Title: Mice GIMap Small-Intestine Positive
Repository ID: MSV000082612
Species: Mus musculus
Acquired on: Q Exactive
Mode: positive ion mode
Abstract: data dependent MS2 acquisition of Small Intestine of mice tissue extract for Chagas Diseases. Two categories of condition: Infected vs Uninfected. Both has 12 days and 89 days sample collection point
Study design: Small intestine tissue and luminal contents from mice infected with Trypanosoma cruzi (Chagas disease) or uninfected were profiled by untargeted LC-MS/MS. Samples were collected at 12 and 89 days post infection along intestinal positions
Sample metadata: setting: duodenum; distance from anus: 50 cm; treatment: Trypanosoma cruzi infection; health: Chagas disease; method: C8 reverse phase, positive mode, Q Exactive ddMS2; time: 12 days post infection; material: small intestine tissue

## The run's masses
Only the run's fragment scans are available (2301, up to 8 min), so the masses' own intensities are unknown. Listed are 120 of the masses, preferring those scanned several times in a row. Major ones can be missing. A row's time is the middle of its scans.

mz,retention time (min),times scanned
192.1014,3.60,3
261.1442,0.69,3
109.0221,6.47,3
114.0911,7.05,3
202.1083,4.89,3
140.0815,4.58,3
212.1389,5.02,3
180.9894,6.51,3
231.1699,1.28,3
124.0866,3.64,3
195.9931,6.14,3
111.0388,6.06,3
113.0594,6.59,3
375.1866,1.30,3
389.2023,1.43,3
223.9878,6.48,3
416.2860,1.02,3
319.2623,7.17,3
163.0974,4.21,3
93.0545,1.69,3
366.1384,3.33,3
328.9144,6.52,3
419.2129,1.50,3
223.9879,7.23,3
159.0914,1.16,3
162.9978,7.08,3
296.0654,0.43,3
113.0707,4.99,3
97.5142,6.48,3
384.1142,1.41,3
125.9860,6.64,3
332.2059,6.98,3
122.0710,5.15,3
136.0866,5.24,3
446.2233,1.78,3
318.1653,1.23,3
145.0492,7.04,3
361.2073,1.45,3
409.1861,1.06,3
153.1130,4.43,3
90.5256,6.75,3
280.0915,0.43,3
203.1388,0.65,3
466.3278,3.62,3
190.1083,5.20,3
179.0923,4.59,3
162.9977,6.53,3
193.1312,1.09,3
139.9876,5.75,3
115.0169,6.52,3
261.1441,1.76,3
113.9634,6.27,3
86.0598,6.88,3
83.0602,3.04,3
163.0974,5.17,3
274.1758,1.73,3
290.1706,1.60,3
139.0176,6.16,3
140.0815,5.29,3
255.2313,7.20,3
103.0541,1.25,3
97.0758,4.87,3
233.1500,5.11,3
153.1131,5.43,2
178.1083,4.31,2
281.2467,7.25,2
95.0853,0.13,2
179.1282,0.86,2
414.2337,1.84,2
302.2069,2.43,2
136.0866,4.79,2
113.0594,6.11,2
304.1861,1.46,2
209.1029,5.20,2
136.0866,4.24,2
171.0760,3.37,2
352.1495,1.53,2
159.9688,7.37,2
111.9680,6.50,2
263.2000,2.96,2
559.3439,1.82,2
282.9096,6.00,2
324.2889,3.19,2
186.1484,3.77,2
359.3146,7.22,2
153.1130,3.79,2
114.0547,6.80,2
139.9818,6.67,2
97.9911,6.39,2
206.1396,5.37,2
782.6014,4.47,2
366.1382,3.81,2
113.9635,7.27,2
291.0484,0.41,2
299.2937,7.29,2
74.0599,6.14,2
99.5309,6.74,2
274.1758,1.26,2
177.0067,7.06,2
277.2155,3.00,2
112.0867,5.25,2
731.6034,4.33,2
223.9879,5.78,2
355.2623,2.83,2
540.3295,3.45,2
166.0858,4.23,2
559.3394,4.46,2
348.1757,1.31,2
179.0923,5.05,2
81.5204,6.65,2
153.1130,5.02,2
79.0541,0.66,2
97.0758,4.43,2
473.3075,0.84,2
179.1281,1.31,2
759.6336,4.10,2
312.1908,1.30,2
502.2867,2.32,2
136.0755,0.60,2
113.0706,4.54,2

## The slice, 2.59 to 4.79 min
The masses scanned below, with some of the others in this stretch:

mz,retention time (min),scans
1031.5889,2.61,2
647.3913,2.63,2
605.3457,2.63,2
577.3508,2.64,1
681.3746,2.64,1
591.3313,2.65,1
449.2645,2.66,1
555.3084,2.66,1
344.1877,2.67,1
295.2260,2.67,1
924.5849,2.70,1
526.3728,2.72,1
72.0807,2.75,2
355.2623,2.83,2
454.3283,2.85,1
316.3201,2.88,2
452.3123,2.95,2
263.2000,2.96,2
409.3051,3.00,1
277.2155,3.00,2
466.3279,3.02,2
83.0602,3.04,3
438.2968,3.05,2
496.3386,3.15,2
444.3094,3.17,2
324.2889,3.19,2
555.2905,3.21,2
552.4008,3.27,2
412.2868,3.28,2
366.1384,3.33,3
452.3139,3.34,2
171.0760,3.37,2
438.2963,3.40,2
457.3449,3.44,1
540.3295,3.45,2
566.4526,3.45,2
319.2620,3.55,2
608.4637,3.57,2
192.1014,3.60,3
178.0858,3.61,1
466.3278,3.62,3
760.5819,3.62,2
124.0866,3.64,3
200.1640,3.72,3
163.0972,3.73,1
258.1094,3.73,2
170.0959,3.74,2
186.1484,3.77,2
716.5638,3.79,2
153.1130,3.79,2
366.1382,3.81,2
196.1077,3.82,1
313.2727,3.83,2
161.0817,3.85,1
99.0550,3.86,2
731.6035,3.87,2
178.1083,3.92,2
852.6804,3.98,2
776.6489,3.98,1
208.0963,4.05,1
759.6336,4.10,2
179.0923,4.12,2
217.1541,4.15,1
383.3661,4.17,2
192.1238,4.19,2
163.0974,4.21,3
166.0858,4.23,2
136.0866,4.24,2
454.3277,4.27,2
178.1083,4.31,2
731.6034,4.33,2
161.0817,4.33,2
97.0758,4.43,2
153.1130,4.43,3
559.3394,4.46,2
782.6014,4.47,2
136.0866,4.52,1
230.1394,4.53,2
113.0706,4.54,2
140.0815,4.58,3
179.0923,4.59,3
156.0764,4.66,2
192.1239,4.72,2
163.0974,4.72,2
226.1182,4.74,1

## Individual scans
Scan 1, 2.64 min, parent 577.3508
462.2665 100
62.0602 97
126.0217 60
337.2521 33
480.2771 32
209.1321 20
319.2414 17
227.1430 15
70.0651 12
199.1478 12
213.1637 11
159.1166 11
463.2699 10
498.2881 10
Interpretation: Tentative composition C28H53N2O8S+.
Peaks:
m/z 498.2881 C26H44NO6S+
m/z 480.2771 C26H42NO5S+
m/z 462.2665 C26H40NO4S+
m/z 337.2521 C16H37N2O3S+
m/z 319.2414 C16H35N2O2S+
m/z 227.1430 C16H19O+
m/z 213.1637 C16H21+
m/z 199.1478 C15H19+
m/z 159.1166 C12H15+
m/z 126.0217 C2H8NO3S+
m/z 70.0651 C4H8N+
m/z 62.0602 C2H8NO+
Chance of each structure for C28H49NO8S [M+NH4]+:
CC(CCC(=O)NCCS(=O)(=O)O)C1CCC2C3C(O)CC4CC(OCCO)CCC4(C)C3CC(O)C12C (in silico) (0.12)
none of these (0.88)

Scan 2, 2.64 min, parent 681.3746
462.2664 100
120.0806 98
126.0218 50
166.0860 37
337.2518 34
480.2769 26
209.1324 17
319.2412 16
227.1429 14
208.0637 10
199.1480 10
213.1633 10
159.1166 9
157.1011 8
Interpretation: Small ions: 159.1166 C12H15+, 157.1011 C12H13+, 120.0806 C8H10N+. Often a marker: 120.0806 (phenylalanine immonium); isomers are possible.

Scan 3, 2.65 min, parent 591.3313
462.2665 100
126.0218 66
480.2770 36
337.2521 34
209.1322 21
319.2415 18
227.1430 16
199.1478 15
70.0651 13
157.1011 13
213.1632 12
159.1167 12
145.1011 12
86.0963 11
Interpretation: Small ions: 159.1167 C12H15+, 157.1011 C12H13+, 145.1011 C11H13+, 86.0963 C5H12N+, 70.0651 C4H8N+.

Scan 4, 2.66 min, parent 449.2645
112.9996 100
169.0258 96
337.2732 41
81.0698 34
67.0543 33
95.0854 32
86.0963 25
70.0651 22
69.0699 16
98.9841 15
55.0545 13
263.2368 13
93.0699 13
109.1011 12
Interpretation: Small ions: 109.1011 C8H13+, 95.0854 C7H11+, 93.0699 C7H9+, 86.0963 C5H12N+, 81.0698 C6H9+, 70.0651 C4H8N+, 69.0699 C5H9+, 67.0543 C5H7+, 55.0545 C4H7+. Often a marker: 86.0963 (leucine or isoleucine immonium), 70.0651 (proline immonium); isomers are possible.

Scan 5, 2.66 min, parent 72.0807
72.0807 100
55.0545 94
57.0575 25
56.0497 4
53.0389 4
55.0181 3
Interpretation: Composition C4H10N+; not identified further.
Peaks:
m/z 72.0807 C4H10N+ precursor
m/z 56.0497 C3H6N+ (loss of CH4)
m/z 55.0545 C4H7+ (loss of NH3)

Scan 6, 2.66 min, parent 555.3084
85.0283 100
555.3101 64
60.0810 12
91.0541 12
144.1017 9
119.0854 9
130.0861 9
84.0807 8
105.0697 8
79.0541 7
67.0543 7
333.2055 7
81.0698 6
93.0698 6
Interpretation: Candidate ion formulas, none certain: C28H47N2O7S+ 0.73. If C28H47N2O7S+: peaks explained: 333.2055 C20H29O4+, 144.1017 C7H14NO2+, 130.0861 C6H12NO2+, 119.0854 C9H11+, 105.0697 C8H9+, 93.0698 C7H9+, 91.0541 C7H7+, 85.0283 C4H5O2+, 84.0807 C5H10N+, 81.0698 C6H9+, 79.0541 C6H7+, 67.0543 C5H7+, 60.0810 C3H10N+.

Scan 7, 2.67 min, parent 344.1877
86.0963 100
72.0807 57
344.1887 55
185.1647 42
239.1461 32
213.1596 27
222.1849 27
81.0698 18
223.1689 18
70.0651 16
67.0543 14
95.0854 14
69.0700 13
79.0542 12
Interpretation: C17H30NO4S+; most likely C17H29NO4S as [M+H]+. No structure assigned. This scan alone may not settle the call.
Peaks:
m/z 344.1887 C17H30NO4S+ precursor
m/z 239.1461 C14H23OS+
m/z 223.1689 C14H23O2+
m/z 222.1849 C14H24NO+
m/z 95.0854 C7H11+
m/z 86.0963 C5H12N+
m/z 81.0698 C6H9+
m/z 79.0542 C6H7+
m/z 72.0807 C4H10N+
m/z 70.0651 C4H8N+
m/z 69.0700 C5H9+
m/z 67.0543 C5H7+

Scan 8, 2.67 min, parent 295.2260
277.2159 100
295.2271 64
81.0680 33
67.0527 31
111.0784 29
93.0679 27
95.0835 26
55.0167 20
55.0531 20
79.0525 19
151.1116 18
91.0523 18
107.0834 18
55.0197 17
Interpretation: Composition C18H31O3+; not identified further. This scan alone may not settle the call. Some main peaks are unassigned, so the spectrum may be mixed.

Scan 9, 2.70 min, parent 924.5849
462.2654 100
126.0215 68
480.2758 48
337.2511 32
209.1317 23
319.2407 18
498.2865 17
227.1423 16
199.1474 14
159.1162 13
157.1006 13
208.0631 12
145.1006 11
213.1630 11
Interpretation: Small ions: 159.1162 C12H15+, 157.1006 C12H13+, 145.1006 C11H13+.

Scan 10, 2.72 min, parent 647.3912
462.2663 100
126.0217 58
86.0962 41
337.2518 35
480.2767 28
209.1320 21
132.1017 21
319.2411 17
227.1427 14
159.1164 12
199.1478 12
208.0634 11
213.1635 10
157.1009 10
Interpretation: Small ions: 159.1164 C12H15+, 157.1009 C12H13+, 132.1017 C6H14NO2+, 86.0962 C5H12N+. Often a marker: 86.0962 (leucine or isoleucine immonium); isomers are possible.

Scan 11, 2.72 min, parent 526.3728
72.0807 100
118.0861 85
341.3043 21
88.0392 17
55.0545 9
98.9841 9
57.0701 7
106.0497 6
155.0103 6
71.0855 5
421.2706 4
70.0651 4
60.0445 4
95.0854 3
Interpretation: Candidate ion formulas, none certain: C29H52NO7+ 0.77. If C29H52NO7+: assigned ions: 341.3043 C21H41O3+, 118.0861 C5H12NO2+, 106.0497 C3H8NO3+, 88.0392 C3H6NO2+, 72.0807 C4H10N+, 71.0855 C5H11+, 70.0651 C4H8N+, 57.0701 C4H9+, 55.0545 C4H7+.

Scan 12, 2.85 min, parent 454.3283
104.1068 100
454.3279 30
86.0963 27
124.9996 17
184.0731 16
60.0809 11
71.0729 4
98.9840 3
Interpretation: Likely the lipid LPC O-14:0 (C22H48NO6P, [M+H]+).
Peaks:
m/z 454.3279 C22H49NO6P+ precursor
m/z 184.0731 C5H15NO4P+
m/z 124.9996 C2H6O4P+
m/z 104.1068 C5H14NO+
m/z 86.0963 C5H12N+
m/z 60.0809 C3H10N+

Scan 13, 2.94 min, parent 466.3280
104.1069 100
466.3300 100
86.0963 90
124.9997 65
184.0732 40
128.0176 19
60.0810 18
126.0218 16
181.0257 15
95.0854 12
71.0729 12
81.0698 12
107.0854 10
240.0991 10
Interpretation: Tentatively the lipid LPC O-15:1 (C23H48NO6P, [M+H]+).
Peaks:
m/z 466.3300 C23H49NO6P+ precursor
m/z 240.0991 C8H19NO5P+
m/z 184.0732 C5H15NO4P+
m/z 181.0257 C5H10O5P+
m/z 124.9997 C2H6O4P+
m/z 107.0854 C8H11+
m/z 104.1069 C5H14NO+
m/z 95.0854 C7H11+
m/z 86.0963 C5H12N+
m/z 81.0698 C6H9+
m/z 60.0810 C3H10N+

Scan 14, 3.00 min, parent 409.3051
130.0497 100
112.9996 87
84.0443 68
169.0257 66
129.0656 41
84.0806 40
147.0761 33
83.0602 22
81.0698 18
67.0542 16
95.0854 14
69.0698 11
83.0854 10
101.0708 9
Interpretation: C23H41N2O4+; most likely C23H40N2O4 as [M+H]+. No structure assigned. Likely class: Carboxylic acids and derivatives. This scan alone may not settle the call.
Peaks:
m/z 147.0761 C5H11N2O3+
m/z 130.0497 C5H8NO3+
m/z 129.0656 C5H9N2O2+
m/z 101.0708 C4H9N2O+
m/z 95.0854 C7H11+
m/z 84.0806 C5H10N+
m/z 84.0443 C4H6NO+
m/z 83.0854 C6H11+
m/z 83.0602 C4H7N2+
m/z 81.0698 C6H9+
m/z 69.0698 C5H9+
m/z 67.0542 C5H7+
Chance of each structure for C23H40N2O4 [M+H]+:
CCCCCC=CCC=CCCCCCCCC(=O)NCC(=O)NC(C)C(=O)O (in silico) (0.10)
none of these (0.90)

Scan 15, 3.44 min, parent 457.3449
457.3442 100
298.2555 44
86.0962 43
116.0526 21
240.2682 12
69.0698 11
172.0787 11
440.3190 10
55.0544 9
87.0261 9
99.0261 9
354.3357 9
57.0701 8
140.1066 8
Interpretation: C25H49N2O3S+; most likely C25H48N2O3S as [M+H]+. No structure assigned. Likely class: Carboxylic acids and derivatives.
Peaks:
m/z 457.3442 C25H49N2O3S+ precursor
m/z 440.3190 C25H46NO3S+ (loss of NH3)
m/z 354.3357 C22H44NO2+
m/z 298.2555 C18H36NS+
m/z 240.2682 C16H34N+
m/z 172.0787 C8H14NOS+
m/z 140.1066 C8H14NO+
m/z 116.0526 C5H10NS+
m/z 99.0261 C5H7S+
m/z 87.0261 C4H7S+
m/z 86.0962 C5H12N+
m/z 69.0698 C5H9+
m/z 57.0701 C4H9+
m/z 55.0544 C4H7+

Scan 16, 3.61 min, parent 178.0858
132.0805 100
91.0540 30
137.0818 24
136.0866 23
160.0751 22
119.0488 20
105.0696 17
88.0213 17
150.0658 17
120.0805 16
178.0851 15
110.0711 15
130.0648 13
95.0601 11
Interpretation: Composition C10H12NO2+; not identified further.
Peaks:
m/z 178.0851 C10H12NO2+ precursor
m/z 160.0751 C10H10NO+ (loss of H2O)
m/z 132.0805 C9H10N+ (loss of CH2O2)
m/z 130.0648 C9H8N+ (loss of CH4O2)
m/z 120.0805 C8H10N+ (loss of C2H2O2)
m/z 119.0488 C8H7O+ (loss of C2H5NO)
m/z 105.0696 C8H9+ (loss of C2H3NO2)
m/z 91.0540 C7H7+ (loss of C3H5NO2)

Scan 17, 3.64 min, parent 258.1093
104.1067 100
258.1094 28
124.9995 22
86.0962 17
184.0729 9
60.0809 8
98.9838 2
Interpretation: Composition C8H21NO6P+; not identified further. Likely class: Glycerophospholipids.
Peaks:
m/z 258.1094 C8H21NO6P+ precursor
m/z 184.0729 C5H15NO4P+ (loss of C3H6O2)
m/z 124.9995 C2H6O4P+
m/z 104.1067 C5H14NO+
m/z 86.0962 C5H12N+
m/z 60.0809 C3H10N+

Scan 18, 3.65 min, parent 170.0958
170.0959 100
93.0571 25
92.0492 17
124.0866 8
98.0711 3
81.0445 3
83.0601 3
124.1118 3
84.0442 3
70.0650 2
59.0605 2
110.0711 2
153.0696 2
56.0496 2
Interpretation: Composition C12H12N+; not identified further. Likely class: Benzene and substituted derivatives.
Peaks:
m/z 170.0959 C12H12N+ precursor
m/z 153.0696 C12H9+ (loss of NH3)
m/z 93.0571 C6H7N+•
m/z 92.0492 C6H6N+ (loss of C6H6)
m/z 70.0650 C4H8N+
m/z 56.0496 C3H6N+

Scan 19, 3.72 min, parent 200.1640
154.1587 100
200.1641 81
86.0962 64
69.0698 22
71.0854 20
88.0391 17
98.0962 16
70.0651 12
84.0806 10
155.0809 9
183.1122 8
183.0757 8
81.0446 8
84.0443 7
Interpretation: Composition C11H22NO2+; not identified further. Likely class: Carboxylic acids and derivatives.
Peaks:
m/z 200.1641 C11H22NO2+ precursor
m/z 154.1587 C10H20N+ (loss of CH2O2)
m/z 98.0962 C6H12N+
m/z 88.0391 C3H6NO2+
m/z 86.0962 C5H12N+
m/z 84.0806 C5H10N+
m/z 84.0443 C4H6NO+
m/z 71.0854 C5H11+
m/z 70.0651 C4H8N+
m/z 69.0698 C5H9+

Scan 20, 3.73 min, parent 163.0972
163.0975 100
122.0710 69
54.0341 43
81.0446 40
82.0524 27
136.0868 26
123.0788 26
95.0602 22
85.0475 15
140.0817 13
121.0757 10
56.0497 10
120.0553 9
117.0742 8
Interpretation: Composition C8H11N4+; not identified further.
Peaks:
m/z 163.0975 C8H11N4+ precursor
m/z 136.0868 C7H10N3+ (loss of HCN)
m/z 123.0788 C6H9N3+•
m/z 122.0710 C6H8N3+ (loss of C2H3N)
m/z 121.0757 C7H9N2+ (loss of CH2N2)
m/z 120.0553 C6H6N3+ (loss of C2H5N)
m/z 95.0602 C5H7N2+ (loss of C3H4N2)
m/z 81.0446 C4H5N2+ (loss of C4H6N2)
m/z 56.0497 C3H6N+
m/z 54.0341 C3H4N+

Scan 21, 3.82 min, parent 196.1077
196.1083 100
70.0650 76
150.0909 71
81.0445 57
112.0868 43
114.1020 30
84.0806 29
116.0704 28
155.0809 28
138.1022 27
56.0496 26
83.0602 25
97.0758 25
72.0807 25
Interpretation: Composition C9H14N3O2+; not identified further.
Peaks:
m/z 196.1083 C9H14N3O2+ precursor
m/z 155.0809 C7H11N2O2+ (loss of C2H3N)
m/z 138.1022 C7H12N3+ (loss of C2H2O2)
m/z 116.0704 C5H10NO2+ (loss of C4H4N2)
m/z 114.1020 C5H12N3+ (loss of C4H2O2)
m/z 112.0868 C5H10N3+ (loss of C4H4O2)
m/z 97.0758 C5H9N2+ (loss of C4H5NO2)
m/z 84.0806 C5H10N+
m/z 83.0602 C4H7N2+
m/z 81.0445 C4H5N2+
m/z 72.0807 C4H10N+
m/z 70.0650 C4H8N+
m/z 56.0496 C3H6N+

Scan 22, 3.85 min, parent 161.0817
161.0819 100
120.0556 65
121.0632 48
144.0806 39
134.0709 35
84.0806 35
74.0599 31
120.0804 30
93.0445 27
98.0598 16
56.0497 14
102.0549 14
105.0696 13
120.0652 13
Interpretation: Composition C8H9N4+; not identified further. This scan alone may not settle the call.

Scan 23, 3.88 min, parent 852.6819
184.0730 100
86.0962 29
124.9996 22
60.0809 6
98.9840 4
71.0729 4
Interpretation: Level 3: PC O-42:4 | C50H94NO7P | [M+H]+.
Peaks:
m/z 184.0730 C5H15NO4P+
m/z 124.9996 C2H6O4P+
m/z 86.0962 C5H12N+
m/z 60.0809 C3H10N+

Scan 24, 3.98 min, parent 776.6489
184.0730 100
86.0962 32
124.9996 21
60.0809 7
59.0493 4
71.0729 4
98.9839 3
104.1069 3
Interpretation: [M+H]+ of PC O-36:0, C44H90NO7P (rule-based lipid annotation). Sum composition; the individual chains are not resolved.
Peaks:
m/z 184.0730 C5H15NO4P+
m/z 124.9996 C2H6O4P+
m/z 86.0962 C5H12N+
m/z 60.0809 C3H10N+
m/z 59.0493 C3H7O+

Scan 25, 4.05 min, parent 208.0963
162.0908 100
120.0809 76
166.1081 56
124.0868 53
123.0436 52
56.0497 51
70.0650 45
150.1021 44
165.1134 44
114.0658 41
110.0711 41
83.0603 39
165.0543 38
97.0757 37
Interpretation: Composition C11H14NO3+; not identified further.

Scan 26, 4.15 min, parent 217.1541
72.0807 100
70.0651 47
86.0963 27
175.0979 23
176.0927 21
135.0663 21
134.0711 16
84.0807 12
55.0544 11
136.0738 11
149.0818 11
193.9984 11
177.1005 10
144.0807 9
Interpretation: Tentative composition C10H21N2O3+.
Peaks:
m/z 86.0963 C5H12N+
m/z 84.0807 C5H10N+
m/z 72.0807 C4H10N+
m/z 70.0651 C4H8N+
m/z 55.0544 C4H7+

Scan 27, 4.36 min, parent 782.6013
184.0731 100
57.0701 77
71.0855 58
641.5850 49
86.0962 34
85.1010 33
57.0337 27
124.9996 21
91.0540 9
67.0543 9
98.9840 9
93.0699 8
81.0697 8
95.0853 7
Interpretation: Tentative composition C45H85NO7P+. Another ion of the same compound would help confirm this.
Peaks:
m/z 641.5850 C43H77O3+
m/z 184.0731 C5H15NO4P+
m/z 124.9996 C2H6O4P+
m/z 98.9840 H4O4P+
m/z 95.0853 C7H11+
m/z 93.0699 C7H9+
m/z 91.0540 C7H7+
m/z 86.0962 C5H12N+
m/z 85.1010 C6H13+
m/z 81.0697 C6H9+
m/z 71.0855 C5H11+
m/z 67.0543 C5H7+
m/z 57.0701 C4H9+
m/z 57.0337 C3H5O+

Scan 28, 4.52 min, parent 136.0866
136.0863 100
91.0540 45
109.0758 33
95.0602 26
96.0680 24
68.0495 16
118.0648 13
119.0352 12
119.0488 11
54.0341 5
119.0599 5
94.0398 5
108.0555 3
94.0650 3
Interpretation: Composition C7H10N3+; not identified further.
Peaks:
m/z 136.0863 C7H10N3+ precursor
m/z 119.0599 C7H7N2+ (loss of NH3)
m/z 109.0758 C6H9N2+ (loss of HCN)
m/z 108.0555 C5H6N3+ (loss of C2H4)
m/z 95.0602 C5H7N2+ (loss of C2H3N)
m/z 94.0650 C6H8N+ (loss of CH2N2)
m/z 94.0398 C4H4N3+ (loss of C3H6)
m/z 68.0495 C4H6N+ (loss of C3H4N2)
m/z 54.0341 C3H4N+ (loss of C4H6N2)

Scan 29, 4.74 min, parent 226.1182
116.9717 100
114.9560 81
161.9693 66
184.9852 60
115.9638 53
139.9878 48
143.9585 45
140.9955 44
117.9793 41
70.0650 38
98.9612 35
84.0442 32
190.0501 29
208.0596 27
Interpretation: Tentative composition C10H16N3O3+. The call may need more than this one scan. Some main peaks are unassigned, so the spectrum may be mixed.

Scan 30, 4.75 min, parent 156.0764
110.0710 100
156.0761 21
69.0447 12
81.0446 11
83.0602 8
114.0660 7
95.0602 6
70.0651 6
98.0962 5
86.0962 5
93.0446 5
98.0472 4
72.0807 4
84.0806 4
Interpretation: [M+H]+ of C6H9N3O2. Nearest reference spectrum histidine, NC(Cc1cnc[nH]1)C(=O)O; the fit is partial, so an isomer is as likely. (Organic acids and derivatives / Carboxylic acids and derivatives).
Peaks:
m/z 156.0761 C6H10N3O2+ precursor
m/z 110.0710 C5H8N3+ (loss of CH2O2)
m/z 95.0602 C5H7N2+ (loss of CH3NO2)
m/z 93.0446 C5H5N2+ (loss of CH5NO2)
m/z 83.0602 C4H7N2+ (loss of C2H3NO2)
m/z 81.0446 C4H5N2+ (loss of C2H5NO2)

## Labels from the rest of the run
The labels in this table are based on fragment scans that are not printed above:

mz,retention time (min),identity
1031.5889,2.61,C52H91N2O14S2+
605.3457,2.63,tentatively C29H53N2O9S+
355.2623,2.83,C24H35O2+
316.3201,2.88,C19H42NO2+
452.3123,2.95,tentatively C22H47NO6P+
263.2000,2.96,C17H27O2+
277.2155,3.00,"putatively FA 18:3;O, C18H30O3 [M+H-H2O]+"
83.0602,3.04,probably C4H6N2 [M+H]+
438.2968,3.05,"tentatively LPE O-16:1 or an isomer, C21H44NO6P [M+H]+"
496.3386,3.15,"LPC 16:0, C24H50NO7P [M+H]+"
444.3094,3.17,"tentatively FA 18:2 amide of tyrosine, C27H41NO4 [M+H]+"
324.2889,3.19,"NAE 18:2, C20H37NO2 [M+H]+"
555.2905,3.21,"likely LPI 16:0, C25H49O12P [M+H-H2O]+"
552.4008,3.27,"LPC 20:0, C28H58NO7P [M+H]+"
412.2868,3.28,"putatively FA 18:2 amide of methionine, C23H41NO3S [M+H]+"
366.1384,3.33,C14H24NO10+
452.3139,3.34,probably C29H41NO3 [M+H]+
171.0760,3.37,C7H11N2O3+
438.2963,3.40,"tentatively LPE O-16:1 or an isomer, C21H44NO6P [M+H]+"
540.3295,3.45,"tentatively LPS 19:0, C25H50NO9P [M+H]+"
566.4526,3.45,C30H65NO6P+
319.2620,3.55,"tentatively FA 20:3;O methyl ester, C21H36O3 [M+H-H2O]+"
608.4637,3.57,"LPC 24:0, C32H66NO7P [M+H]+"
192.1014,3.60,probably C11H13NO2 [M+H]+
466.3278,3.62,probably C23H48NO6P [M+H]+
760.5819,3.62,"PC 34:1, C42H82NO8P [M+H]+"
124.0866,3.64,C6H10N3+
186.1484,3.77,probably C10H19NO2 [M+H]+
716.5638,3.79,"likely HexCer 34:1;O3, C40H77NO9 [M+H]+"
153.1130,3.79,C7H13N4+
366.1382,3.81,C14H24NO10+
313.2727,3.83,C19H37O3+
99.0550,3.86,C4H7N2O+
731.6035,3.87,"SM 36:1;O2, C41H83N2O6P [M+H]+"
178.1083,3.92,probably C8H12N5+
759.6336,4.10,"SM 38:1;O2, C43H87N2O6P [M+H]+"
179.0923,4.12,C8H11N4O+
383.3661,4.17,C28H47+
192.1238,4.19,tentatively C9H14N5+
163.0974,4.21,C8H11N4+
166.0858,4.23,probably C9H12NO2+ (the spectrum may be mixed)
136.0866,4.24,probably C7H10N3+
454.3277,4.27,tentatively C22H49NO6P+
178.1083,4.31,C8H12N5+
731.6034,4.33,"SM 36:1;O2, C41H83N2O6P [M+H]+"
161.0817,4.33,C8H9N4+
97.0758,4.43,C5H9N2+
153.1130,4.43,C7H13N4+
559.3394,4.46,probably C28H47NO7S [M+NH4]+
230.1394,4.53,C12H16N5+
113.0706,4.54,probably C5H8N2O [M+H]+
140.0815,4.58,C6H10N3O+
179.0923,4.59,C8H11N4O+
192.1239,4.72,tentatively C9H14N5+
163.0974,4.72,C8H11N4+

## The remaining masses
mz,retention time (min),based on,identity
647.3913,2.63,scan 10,no label
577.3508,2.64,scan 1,tentatively C28H53N2O8S+
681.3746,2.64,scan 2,no label
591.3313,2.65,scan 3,no label
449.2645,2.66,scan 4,no label
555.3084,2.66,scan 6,no label
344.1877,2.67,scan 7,probably C17H29NO4S [M+H]+
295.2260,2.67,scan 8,probably C18H31O3+ (the spectrum may be mixed)
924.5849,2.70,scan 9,no label
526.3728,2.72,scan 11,no label
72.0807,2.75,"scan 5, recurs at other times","C4H10N+ (perhaps background, or a peak's tail)"
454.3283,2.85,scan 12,"likely LPC O-14:0, C22H48NO6P [M+H]+"
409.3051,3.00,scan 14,probably C23H40N2O4 [M+H]+
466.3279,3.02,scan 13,"tentatively LPC O-15:1, C23H48NO6P [M+H]+"
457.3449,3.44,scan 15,probably C25H48N2O3S [M+H]+
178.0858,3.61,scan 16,C10H12NO2+
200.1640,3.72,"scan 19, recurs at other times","C11H22NO2+ (perhaps background, or a peak's tail)"
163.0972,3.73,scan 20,C8H11N4+
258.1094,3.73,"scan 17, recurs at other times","C8H21NO6P+ (perhaps background, or a peak's tail)"
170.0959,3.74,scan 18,C12H12N+
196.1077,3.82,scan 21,C9H14N3O2+
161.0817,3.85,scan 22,probably C8H9N4+
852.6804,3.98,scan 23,"PC O-42:4, C50H94NO7P [M+H]+"
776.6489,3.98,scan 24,"PC O-36:0, C44H90NO7P [M+H]+"
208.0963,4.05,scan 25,probably C11H14NO3+
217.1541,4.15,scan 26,tentatively C10H21N2O3+
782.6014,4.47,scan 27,tentatively C45H85NO7P+
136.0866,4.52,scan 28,C7H10N3+
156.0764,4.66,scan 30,"tentatively histidine or an isomer, C6H9N3O2 [M+H]+"
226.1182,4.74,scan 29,tentatively C10H16N3O3+ (the spectrum may be mixed)